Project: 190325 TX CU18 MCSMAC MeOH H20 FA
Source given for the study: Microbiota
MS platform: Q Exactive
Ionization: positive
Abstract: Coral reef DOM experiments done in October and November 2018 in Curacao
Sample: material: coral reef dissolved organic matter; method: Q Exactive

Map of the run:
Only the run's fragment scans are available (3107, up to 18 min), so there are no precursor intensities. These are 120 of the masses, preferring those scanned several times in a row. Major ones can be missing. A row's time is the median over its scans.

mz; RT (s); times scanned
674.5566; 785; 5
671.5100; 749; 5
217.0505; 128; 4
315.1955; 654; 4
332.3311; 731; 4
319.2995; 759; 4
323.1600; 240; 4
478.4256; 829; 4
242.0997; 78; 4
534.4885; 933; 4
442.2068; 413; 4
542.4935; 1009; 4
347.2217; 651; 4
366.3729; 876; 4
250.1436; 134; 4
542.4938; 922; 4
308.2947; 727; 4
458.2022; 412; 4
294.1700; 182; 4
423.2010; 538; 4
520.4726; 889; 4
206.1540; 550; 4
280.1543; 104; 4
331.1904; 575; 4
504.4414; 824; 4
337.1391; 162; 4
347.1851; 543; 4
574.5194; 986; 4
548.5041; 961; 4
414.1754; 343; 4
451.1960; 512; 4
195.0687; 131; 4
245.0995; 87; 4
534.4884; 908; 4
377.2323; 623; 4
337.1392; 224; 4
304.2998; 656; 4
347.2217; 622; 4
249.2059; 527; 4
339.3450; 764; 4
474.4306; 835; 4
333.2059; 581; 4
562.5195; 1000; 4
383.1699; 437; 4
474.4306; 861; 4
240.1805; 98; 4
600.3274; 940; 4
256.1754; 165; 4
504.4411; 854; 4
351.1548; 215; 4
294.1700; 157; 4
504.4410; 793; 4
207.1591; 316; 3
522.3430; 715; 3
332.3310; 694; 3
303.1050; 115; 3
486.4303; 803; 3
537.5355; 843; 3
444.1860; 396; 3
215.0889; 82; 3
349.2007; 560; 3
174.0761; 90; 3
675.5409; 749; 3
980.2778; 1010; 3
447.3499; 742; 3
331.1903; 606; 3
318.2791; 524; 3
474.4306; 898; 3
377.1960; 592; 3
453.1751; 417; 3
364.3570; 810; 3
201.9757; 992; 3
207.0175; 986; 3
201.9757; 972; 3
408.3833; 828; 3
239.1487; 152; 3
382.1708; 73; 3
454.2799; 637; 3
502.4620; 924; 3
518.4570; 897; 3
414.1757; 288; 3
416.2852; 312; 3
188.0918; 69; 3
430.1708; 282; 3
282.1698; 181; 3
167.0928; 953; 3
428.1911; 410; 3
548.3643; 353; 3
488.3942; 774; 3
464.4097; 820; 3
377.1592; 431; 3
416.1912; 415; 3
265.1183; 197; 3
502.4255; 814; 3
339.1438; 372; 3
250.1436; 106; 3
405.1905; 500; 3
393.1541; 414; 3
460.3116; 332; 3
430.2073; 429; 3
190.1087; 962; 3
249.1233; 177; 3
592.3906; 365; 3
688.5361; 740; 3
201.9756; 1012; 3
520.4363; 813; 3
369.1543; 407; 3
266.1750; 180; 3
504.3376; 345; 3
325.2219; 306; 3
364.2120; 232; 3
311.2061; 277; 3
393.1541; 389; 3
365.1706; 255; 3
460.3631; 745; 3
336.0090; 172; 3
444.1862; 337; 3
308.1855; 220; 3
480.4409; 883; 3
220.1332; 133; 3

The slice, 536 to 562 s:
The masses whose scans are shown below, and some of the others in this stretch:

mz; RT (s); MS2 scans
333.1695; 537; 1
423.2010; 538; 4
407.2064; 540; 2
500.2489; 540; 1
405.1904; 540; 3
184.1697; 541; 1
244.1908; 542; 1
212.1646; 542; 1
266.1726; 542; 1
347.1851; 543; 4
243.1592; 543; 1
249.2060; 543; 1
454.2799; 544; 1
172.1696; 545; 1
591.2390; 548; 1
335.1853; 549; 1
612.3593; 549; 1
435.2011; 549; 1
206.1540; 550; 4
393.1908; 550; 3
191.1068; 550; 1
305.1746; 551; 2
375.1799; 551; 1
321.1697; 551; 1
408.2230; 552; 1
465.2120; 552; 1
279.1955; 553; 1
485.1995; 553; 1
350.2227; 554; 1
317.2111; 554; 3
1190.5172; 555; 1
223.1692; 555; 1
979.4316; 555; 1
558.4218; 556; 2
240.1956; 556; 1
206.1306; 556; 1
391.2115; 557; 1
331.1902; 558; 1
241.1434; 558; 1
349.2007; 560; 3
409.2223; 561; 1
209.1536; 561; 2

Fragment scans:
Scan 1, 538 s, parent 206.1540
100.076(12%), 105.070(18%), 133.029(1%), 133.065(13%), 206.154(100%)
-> C13H20NO+; most likely C13H19NO as [M+H]+. No structure assigned. Likely class: Benzene and substituted derivatives.
Fragment ions:
- m/z 206.154 precursor
- m/z 133.065 C9H9O+
- m/z 105.070 C8H9+
- m/z 100.076 C5H10NO+

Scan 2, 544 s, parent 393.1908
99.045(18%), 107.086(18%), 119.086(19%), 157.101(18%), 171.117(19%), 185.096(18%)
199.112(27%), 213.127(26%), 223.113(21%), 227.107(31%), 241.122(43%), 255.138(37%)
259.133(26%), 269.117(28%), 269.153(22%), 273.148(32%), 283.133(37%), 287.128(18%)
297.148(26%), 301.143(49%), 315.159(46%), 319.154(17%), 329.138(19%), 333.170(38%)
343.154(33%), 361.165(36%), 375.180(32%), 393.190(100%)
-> C21H29O7+; most likely C21H28O7 as [M+H]+. No structure assigned.
Fragment ions:
- m/z 393.190 precursor
- m/z 361.165 C20H25O6+
- m/z 333.170 C19H25O5+
- m/z 329.138 C19H21O5+
- m/z 319.154 C18H23O5+
- m/z 315.159 C19H23O4+
- m/z 301.143 C18H21O4+
- m/z 297.148 C19H21O3+
- m/z 287.128 C17H19O4+
- m/z 283.133 C18H19O3+
- m/z 273.148 C17H21O3+
- m/z 269.153 C18H21O2+
- m/z 259.133 C16H19O3+
- m/z 255.138 C17H19O2+
- m/z 241.122 C16H17O2+
- m/z 227.107 C15H15O2+
- m/z 213.127 C15H17O+
- m/z 199.112 C14H15O+
- m/z 185.096 C13H13O+
- m/z 171.117 C13H15+
- m/z 157.101 C12H13+
- m/z 119.086 C9H11+
- m/z 107.086 C8H11+
- m/z 99.045 C5H7O2+

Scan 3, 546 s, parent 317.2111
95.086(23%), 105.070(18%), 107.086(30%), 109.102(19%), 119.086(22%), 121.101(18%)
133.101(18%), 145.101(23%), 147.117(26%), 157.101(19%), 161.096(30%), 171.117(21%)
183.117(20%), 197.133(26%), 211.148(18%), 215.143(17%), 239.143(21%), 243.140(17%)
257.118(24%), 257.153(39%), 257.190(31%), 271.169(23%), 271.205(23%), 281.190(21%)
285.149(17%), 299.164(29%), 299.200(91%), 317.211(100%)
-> Ion formula C20H29O3+; adduct and structure open.
Fragment ions:
- m/z 317.211 precursor
- m/z 299.200 C20H27O2+
- m/z 281.190 C20H25O+
- m/z 271.205 C19H27O+
- m/z 271.169 C18H23O2+
- m/z 257.190 C18H25O+
- m/z 257.153 C17H21O2+
- m/z 239.143 C17H19O+
- m/z 215.143 C15H19O+
- m/z 211.148 C16H19+
- m/z 197.133 C15H17+
- m/z 183.117 C14H15+
- m/z 171.117 C13H15+
- m/z 161.096 C11H13O+
- m/z 157.101 C12H13+
- m/z 147.117 C11H15+
- m/z 145.101 C11H13+
- m/z 133.101 C10H13+
- m/z 121.101 C9H13+
- m/z 119.086 C9H11+
- m/z 109.102 C8H13+
- m/z 107.086 C8H11+
- m/z 105.070 C8H9+
- m/z 95.086 C7H11+

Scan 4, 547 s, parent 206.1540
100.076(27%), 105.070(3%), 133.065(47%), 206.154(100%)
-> C13H20NO+; most likely C13H19NO as [M+H]+. No structure assigned.
Fragment ions:
- m/z 206.154 precursor
- m/z 133.065 C9H9O+
- m/z 105.070 C8H9+
- m/z 100.076 C5H10NO+

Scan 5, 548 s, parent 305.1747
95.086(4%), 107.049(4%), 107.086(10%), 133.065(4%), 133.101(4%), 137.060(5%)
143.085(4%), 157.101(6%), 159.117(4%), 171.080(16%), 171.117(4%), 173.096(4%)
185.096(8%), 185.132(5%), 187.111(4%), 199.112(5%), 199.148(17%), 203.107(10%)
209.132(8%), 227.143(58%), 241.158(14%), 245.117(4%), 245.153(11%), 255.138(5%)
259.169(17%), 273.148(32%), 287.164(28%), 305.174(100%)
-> C18H25O4+; most likely C18H24O4 as [M+H]+. No structure assigned.
Fragment ions:
- m/z 305.174 precursor
- m/z 287.164 C18H23O3+
- m/z 259.169 C17H23O2+
- m/z 255.138 C17H19O2+
- m/z 245.153 C16H21O2+
- m/z 245.117 C15H17O3+
- m/z 241.158 C17H21O+
- m/z 227.143 C16H19O+
- m/z 209.132 C16H17+
- m/z 203.107 C13H15O2+
- m/z 199.148 C15H19+
- m/z 199.112 C14H15O+
- m/z 187.111 C13H15O+
- m/z 185.132 C14H17+
- m/z 185.096 C13H13O+
- m/z 173.096 C12H13O+
- m/z 171.117 C13H15+
- m/z 171.080 C12H11O+
- m/z 159.117 C12H15+
- m/z 157.101 C12H13+
- m/z 143.085 C11H11+
- m/z 137.060 C8H9O2+
- m/z 133.101 C10H13+
- m/z 133.065 C9H9O+
- m/z 107.086 C8H11+
- m/z 107.049 C7H7O+
- m/z 95.086 C7H11+

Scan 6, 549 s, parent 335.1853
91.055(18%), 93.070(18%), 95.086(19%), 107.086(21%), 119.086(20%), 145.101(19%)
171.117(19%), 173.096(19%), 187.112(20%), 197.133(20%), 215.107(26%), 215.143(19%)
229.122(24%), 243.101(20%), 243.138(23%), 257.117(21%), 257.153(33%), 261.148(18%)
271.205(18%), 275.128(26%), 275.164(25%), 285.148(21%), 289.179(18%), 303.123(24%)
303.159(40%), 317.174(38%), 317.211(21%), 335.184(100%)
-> Ion formula C19H27O5+; adduct and structure open.
Fragment ions:
- m/z 335.184 precursor
- m/z 303.159 C18H23O4+
- m/z 275.128 C16H19O4+
- m/z 261.148 C16H21O3+
- m/z 257.153 C17H21O2+
- m/z 257.117 C16H17O3+
- m/z 243.138 C16H19O2+
- m/z 229.122 C15H17O2+
- m/z 215.143 C15H19O+
- m/z 215.107 C14H15O2+
- m/z 197.133 C15H17+
- m/z 187.112 C13H15O+
- m/z 173.096 C12H13O+
- m/z 171.117 C13H15+
- m/z 145.101 C11H13+
- m/z 119.086 C9H11+
- m/z 107.086 C8H11+
- m/z 95.086 C7H11+
- m/z 93.070 C7H9+
- m/z 91.055 C7H7+

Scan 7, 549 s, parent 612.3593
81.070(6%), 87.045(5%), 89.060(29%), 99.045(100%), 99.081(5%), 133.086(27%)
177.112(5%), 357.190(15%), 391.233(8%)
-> C28H54NO13+; most likely C28H50O13 as [M+NH4]+. No structure assigned.
Fragment ions:
- m/z 391.233 C19H35O8+
- m/z 177.112 C8H17O4+
- m/z 133.086 C6H13O3+
- m/z 99.081 C6H11O+
- m/z 99.045 C5H7O2+
- m/z 89.060 C4H9O2+
- m/z 87.045 C4H7O2+
- m/z 81.070 C6H9+

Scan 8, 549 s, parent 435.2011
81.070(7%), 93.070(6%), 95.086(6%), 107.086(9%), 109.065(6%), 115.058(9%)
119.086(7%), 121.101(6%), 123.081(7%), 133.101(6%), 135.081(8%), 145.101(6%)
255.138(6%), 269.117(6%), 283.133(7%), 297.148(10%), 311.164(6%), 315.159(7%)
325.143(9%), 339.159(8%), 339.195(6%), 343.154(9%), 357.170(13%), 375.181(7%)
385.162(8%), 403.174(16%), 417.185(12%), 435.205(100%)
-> C23H31O8+; most likely C23H30O8 as [M+H]+. No structure assigned. Likely class: Prenol lipids.
Fragment ions:
- m/z 435.205 precursor
- m/z 375.181 C21H27O6+
- m/z 357.170 C21H25O5+
- m/z 343.154 C20H23O5+
- m/z 339.195 C22H27O3+
- m/z 339.159 C21H23O4+
- m/z 315.159 C19H23O4+
- m/z 311.164 C20H23O3+
- m/z 283.133 C18H19O3+
- m/z 255.138 C17H19O2+
- m/z 145.101 C11H13+
- m/z 135.081 C9H11O+
- m/z 133.101 C10H13+
- m/z 123.081 C8H11O+
- m/z 121.101 C9H13+
- m/z 119.086 C9H11+
- m/z 109.065 C7H9O+
- m/z 107.086 C8H11+
- m/z 95.086 C7H11+
- m/z 93.070 C7H9+
- m/z 81.070 C6H9+

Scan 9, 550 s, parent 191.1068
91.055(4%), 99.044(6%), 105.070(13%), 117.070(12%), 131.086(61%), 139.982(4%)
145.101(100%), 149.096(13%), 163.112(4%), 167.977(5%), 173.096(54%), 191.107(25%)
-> Ion formula C12H15O2+; adduct and structure open.
Fragment ions:
- m/z 191.107 precursor
- m/z 173.096 C12H13O+
- m/z 163.112 C11H15O+
- m/z 149.096 C10H13O+
- m/z 145.101 C11H13+
- m/z 131.086 C10H11+
- m/z 117.070 C9H9+
- m/z 105.070 C8H9+
- m/z 99.044 C5H7O2+
- m/z 91.055 C7H7+

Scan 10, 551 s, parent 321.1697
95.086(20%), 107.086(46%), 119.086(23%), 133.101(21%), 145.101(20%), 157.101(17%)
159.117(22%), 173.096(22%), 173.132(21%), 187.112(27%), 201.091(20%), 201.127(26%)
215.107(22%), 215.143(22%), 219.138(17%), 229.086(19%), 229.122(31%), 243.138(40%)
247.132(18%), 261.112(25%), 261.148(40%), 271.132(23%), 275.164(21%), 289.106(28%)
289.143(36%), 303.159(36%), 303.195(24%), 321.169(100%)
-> C18H25O5+; most likely C18H24O5 as [M+H]+. No structure assigned.
Fragment ions:
- m/z 321.169 precursor
- m/z 289.143 C17H21O4+
- m/z 275.164 C17H23O3+
- m/z 261.148 C16H21O3+
- m/z 261.112 C15H17O4+
- m/z 243.138 C16H19O2+
- m/z 229.122 C15H17O2+
- m/z 219.138 C14H19O2+
- m/z 215.143 C15H19O+
- m/z 215.107 C14H15O2+
- m/z 201.127 C14H17O+
- m/z 201.091 C13H13O2+
- m/z 187.112 C13H15O+
- m/z 173.132 C13H17+
- m/z 173.096 C12H13O+
- m/z 159.117 C12H15+
- m/z 157.101 C12H13+
- m/z 145.101 C11H13+
- m/z 133.101 C10H13+
- m/z 119.086 C9H11+
- m/z 107.086 C8H11+
- m/z 95.086 C7H11+

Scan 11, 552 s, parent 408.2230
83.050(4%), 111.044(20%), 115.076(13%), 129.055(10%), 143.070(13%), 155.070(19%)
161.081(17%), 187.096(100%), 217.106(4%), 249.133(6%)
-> C18H34NO9+; most likely C18H30O9 as [M+NH4]+. No structure assigned. Likely class: Carboxylic acids and derivatives.
Fragment ions:
- m/z 249.133 C11H21O6+
- m/z 187.096 C9H15O4+
- m/z 161.081 C7H13O4+
- m/z 155.070 C8H11O3+
- m/z 143.070 C7H11O3+
- m/z 129.055 C6H9O3+
- m/z 115.076 C6H11O2+
- m/z 111.044 C6H7O2+
- m/z 83.050 C5H7O+
Structure candidates for C18H30O9 [M+NH4]+, most likely first:
- COC(=O)CCCCC(=O)OCCOCCOC(=O)CCCCC(=O)OC (in silico) 0.16
- CCCC(C(=O)OC)C(=O)OCCOCCOC(=O)C(CCC)C(=O)OC 0.05
- COC(=O)C(C(=O)OCCOCCOC(=O)C(C(=O)OC)C(C)C)C(C)C 0.05
- not listed 0.74

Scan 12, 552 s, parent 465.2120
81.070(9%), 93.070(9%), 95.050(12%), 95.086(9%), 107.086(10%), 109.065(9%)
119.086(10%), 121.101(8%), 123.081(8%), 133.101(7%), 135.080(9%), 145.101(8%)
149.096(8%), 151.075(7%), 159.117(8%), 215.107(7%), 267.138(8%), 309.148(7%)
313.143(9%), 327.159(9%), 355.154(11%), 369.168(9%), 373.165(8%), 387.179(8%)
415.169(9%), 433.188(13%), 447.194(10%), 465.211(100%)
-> Ion formula C24H33O9+; adduct and structure open.
Fragment ions:
- m/z 465.211 precursor
- m/z 373.165 C21H25O6+
- m/z 355.154 C21H23O5+
- m/z 313.143 C19H21O4+
- m/z 267.138 C18H19O2+
- m/z 215.107 C14H15O2+
- m/z 159.117 C12H15+
- m/z 151.075 C9H11O2+
- m/z 149.096 C10H13O+
- m/z 145.101 C11H13+
- m/z 135.080 C9H11O+
- m/z 133.101 C10H13+
- m/z 123.081 C8H11O+
- m/z 121.101 C9H13+
- m/z 119.086 C9H11+
- m/z 109.065 C7H9O+
- m/z 107.086 C8H11+
- m/z 95.086 C7H11+
- m/z 95.050 C6H7O+
- m/z 93.070 C7H9+
- m/z 81.070 C6H9+

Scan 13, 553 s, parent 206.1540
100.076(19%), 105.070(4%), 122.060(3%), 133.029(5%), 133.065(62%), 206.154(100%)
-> C13H20NO+; most likely C13H19NO as [M+H]+. No structure assigned.
Fragment ions:
- m/z 206.154 precursor
- m/z 133.065 C9H9O+
- m/z 122.060 C7H8NO+
- m/z 105.070 C8H9+
- m/z 100.076 C5H10NO+

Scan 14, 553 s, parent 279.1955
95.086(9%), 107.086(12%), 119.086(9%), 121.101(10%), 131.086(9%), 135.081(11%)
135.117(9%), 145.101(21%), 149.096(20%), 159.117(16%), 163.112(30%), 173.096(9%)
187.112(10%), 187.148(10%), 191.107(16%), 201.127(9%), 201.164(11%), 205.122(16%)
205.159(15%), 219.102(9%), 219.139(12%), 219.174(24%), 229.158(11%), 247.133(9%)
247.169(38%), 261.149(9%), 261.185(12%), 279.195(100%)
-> Ion formula C17H27O3+; adduct and structure open.
Fragment ions:
- m/z 279.195 precursor
- m/z 261.185 C17H25O2+
- m/z 247.169 C16H23O2+
- m/z 229.158 C16H21O+
- m/z 219.174 C15H23O+
- m/z 219.139 C14H19O2+
- m/z 205.159 C14H21O+
- m/z 205.122 C13H17O2+
- m/z 201.164 C15H21+
- m/z 201.127 C14H17O+
- m/z 191.107 C12H15O2+
- m/z 187.148 C14H19+
- m/z 163.112 C11H15O+
- m/z 159.117 C12H15+
- m/z 149.096 C10H13O+
- m/z 145.101 C11H13+
- m/z 135.117 C10H15+
- m/z 135.081 C9H11O+
- m/z 131.086 C10H11+
- m/z 121.101 C9H13+
- m/z 119.086 C9H11+
- m/z 107.086 C8H11+
- m/z 95.086 C7H11+

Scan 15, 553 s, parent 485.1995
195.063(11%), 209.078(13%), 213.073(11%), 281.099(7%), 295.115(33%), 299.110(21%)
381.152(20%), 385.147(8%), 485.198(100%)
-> C21H34NaO11+; most likely C21H34O11 as [M+Na]+. No structure assigned.
Fragment ions:
- m/z 485.198 precursor
- m/z 385.147 C16H26NaO9+
- m/z 381.152 C17H26NaO8+
- m/z 295.115 C13H20NaO6+
- m/z 213.073 C8H14NaO5+
- m/z 209.078 C9H14NaO4+
- m/z 195.063 C8H12NaO4+
Structure candidates for C21H34O11 [M+Na]+, most likely first:
- COC(=O)CC(C)OC(=O)CC(C)OC(=O)CC(C)OC(=O)CC(C)OC(=O)CC(C)O (in silico) 0.23
- not listed 0.77

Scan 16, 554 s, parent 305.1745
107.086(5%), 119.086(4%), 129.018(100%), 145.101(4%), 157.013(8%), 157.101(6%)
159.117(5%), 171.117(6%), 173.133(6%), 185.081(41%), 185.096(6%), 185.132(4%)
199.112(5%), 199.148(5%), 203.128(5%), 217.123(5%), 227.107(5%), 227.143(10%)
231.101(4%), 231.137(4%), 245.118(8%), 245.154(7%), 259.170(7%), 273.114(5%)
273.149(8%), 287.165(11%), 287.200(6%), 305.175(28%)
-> Ion formula C18H25O4+; adduct and structure open.
Fragment ions:
- m/z 305.175 precursor
- m/z 287.165 C18H23O3+
- m/z 273.149 C17H21O3+
- m/z 259.170 C17H23O2+
- m/z 245.154 C16H21O2+
- m/z 245.118 C15H17O3+
- m/z 231.101 C14H15O3+
- m/z 227.143 C16H19O+
- m/z 227.107 C15H15O2+
- m/z 217.123 C14H17O2+
- m/z 203.128 C10H19O4+
- m/z 199.148 C15H19+
- m/z 199.112 C14H15O+
- m/z 185.132 C14H17+
- m/z 185.096 C13H13O+
- m/z 185.081 C9H13O4+
- m/z 173.133 C13H17+
- m/z 171.117 C13H15+
- m/z 159.117 C12H15+
- m/z 157.101 C12H13+
- m/z 145.101 C11H13+
- m/z 129.018 C5H5O4+
- m/z 119.086 C9H11+
- m/z 107.086 C8H11+

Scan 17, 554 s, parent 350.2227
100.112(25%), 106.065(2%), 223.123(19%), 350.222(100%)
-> Ion formula probably C22H28N3O+.
Fragment ions:
- m/z 350.222 precursor
- m/z 223.123 C15H15N2+
- m/z 106.065 C7H8N+
- m/z 100.112 C6H14N+

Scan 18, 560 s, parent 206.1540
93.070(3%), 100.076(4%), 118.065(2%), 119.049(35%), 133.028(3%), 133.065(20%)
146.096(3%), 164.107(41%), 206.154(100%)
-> Ion formula C13H20NO+; adduct and structure open.
Fragment ions:
- m/z 206.154 precursor
- m/z 164.107 C10H14NO+
- m/z 133.065 C9H9O+
- m/z 119.049 C8H7O+
- m/z 118.065 C8H8N+
- m/z 100.076 C5H10NO+
- m/z 93.070 C7H9+

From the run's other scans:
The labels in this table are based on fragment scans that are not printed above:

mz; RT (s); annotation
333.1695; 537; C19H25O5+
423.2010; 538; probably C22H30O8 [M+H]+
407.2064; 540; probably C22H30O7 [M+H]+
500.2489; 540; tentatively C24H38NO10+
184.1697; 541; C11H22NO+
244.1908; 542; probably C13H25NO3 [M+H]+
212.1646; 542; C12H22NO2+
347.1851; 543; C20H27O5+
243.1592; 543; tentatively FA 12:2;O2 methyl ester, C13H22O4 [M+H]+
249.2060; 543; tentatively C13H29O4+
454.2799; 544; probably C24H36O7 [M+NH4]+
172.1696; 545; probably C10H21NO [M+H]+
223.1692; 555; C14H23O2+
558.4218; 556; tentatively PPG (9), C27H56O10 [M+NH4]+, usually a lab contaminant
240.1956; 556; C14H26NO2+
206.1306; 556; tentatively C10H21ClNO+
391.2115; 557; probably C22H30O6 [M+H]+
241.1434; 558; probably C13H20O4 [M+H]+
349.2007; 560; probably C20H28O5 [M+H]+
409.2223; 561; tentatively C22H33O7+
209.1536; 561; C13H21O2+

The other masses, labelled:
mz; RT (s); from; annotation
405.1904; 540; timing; probably [M+H-H2O]+ of the molecule that gives 423.2010 (C22H30O8)
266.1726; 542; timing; probably [M+Na]+ of the molecule that gives 244.1908 (C13H25NO3)
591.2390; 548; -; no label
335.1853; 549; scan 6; C19H27O5+
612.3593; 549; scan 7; probably C28H50O13 [M+NH4]+
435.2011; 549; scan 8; probably C23H30O8 [M+H]+
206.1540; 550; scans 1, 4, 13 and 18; probably C13H19NO [M+H]+
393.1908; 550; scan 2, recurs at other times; probably C21H28O7 [M+H]+ (perhaps background, or a peak's tail)
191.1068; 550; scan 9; C12H15O2+
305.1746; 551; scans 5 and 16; probably C18H24O4 [M+H]+
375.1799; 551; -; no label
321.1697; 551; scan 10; probably C18H24O5 [M+H]+
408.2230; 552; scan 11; probably C18H30O9 [M+NH4]+
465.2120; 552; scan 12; C24H33O9+
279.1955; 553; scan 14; C17H27O3+
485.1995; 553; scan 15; probably C21H34O11 [M+Na]+
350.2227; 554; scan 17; tentatively C22H28N3O+
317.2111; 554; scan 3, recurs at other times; C20H29O3+ (perhaps background, or a peak's tail)
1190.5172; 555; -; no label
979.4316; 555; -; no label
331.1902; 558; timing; probably [M+H-H2O]+ of the molecule that gives 349.2007 (C20H28O5)

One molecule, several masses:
- At 538 s, 2 masses probably come from one molecule, C22H30O8: 423.2010 [M+H]+ and 405.1904 [M+H-H2O]+.
- At 542 s, 2 masses probably come from one molecule, C13H25NO3: 244.1908 [M+H]+ and 266.1726 [M+Na]+.
- At 560 s, 2 masses probably come from one molecule, C20H28O5: 349.2007 [M+H]+ and 331.1902 [M+H-H2O]+.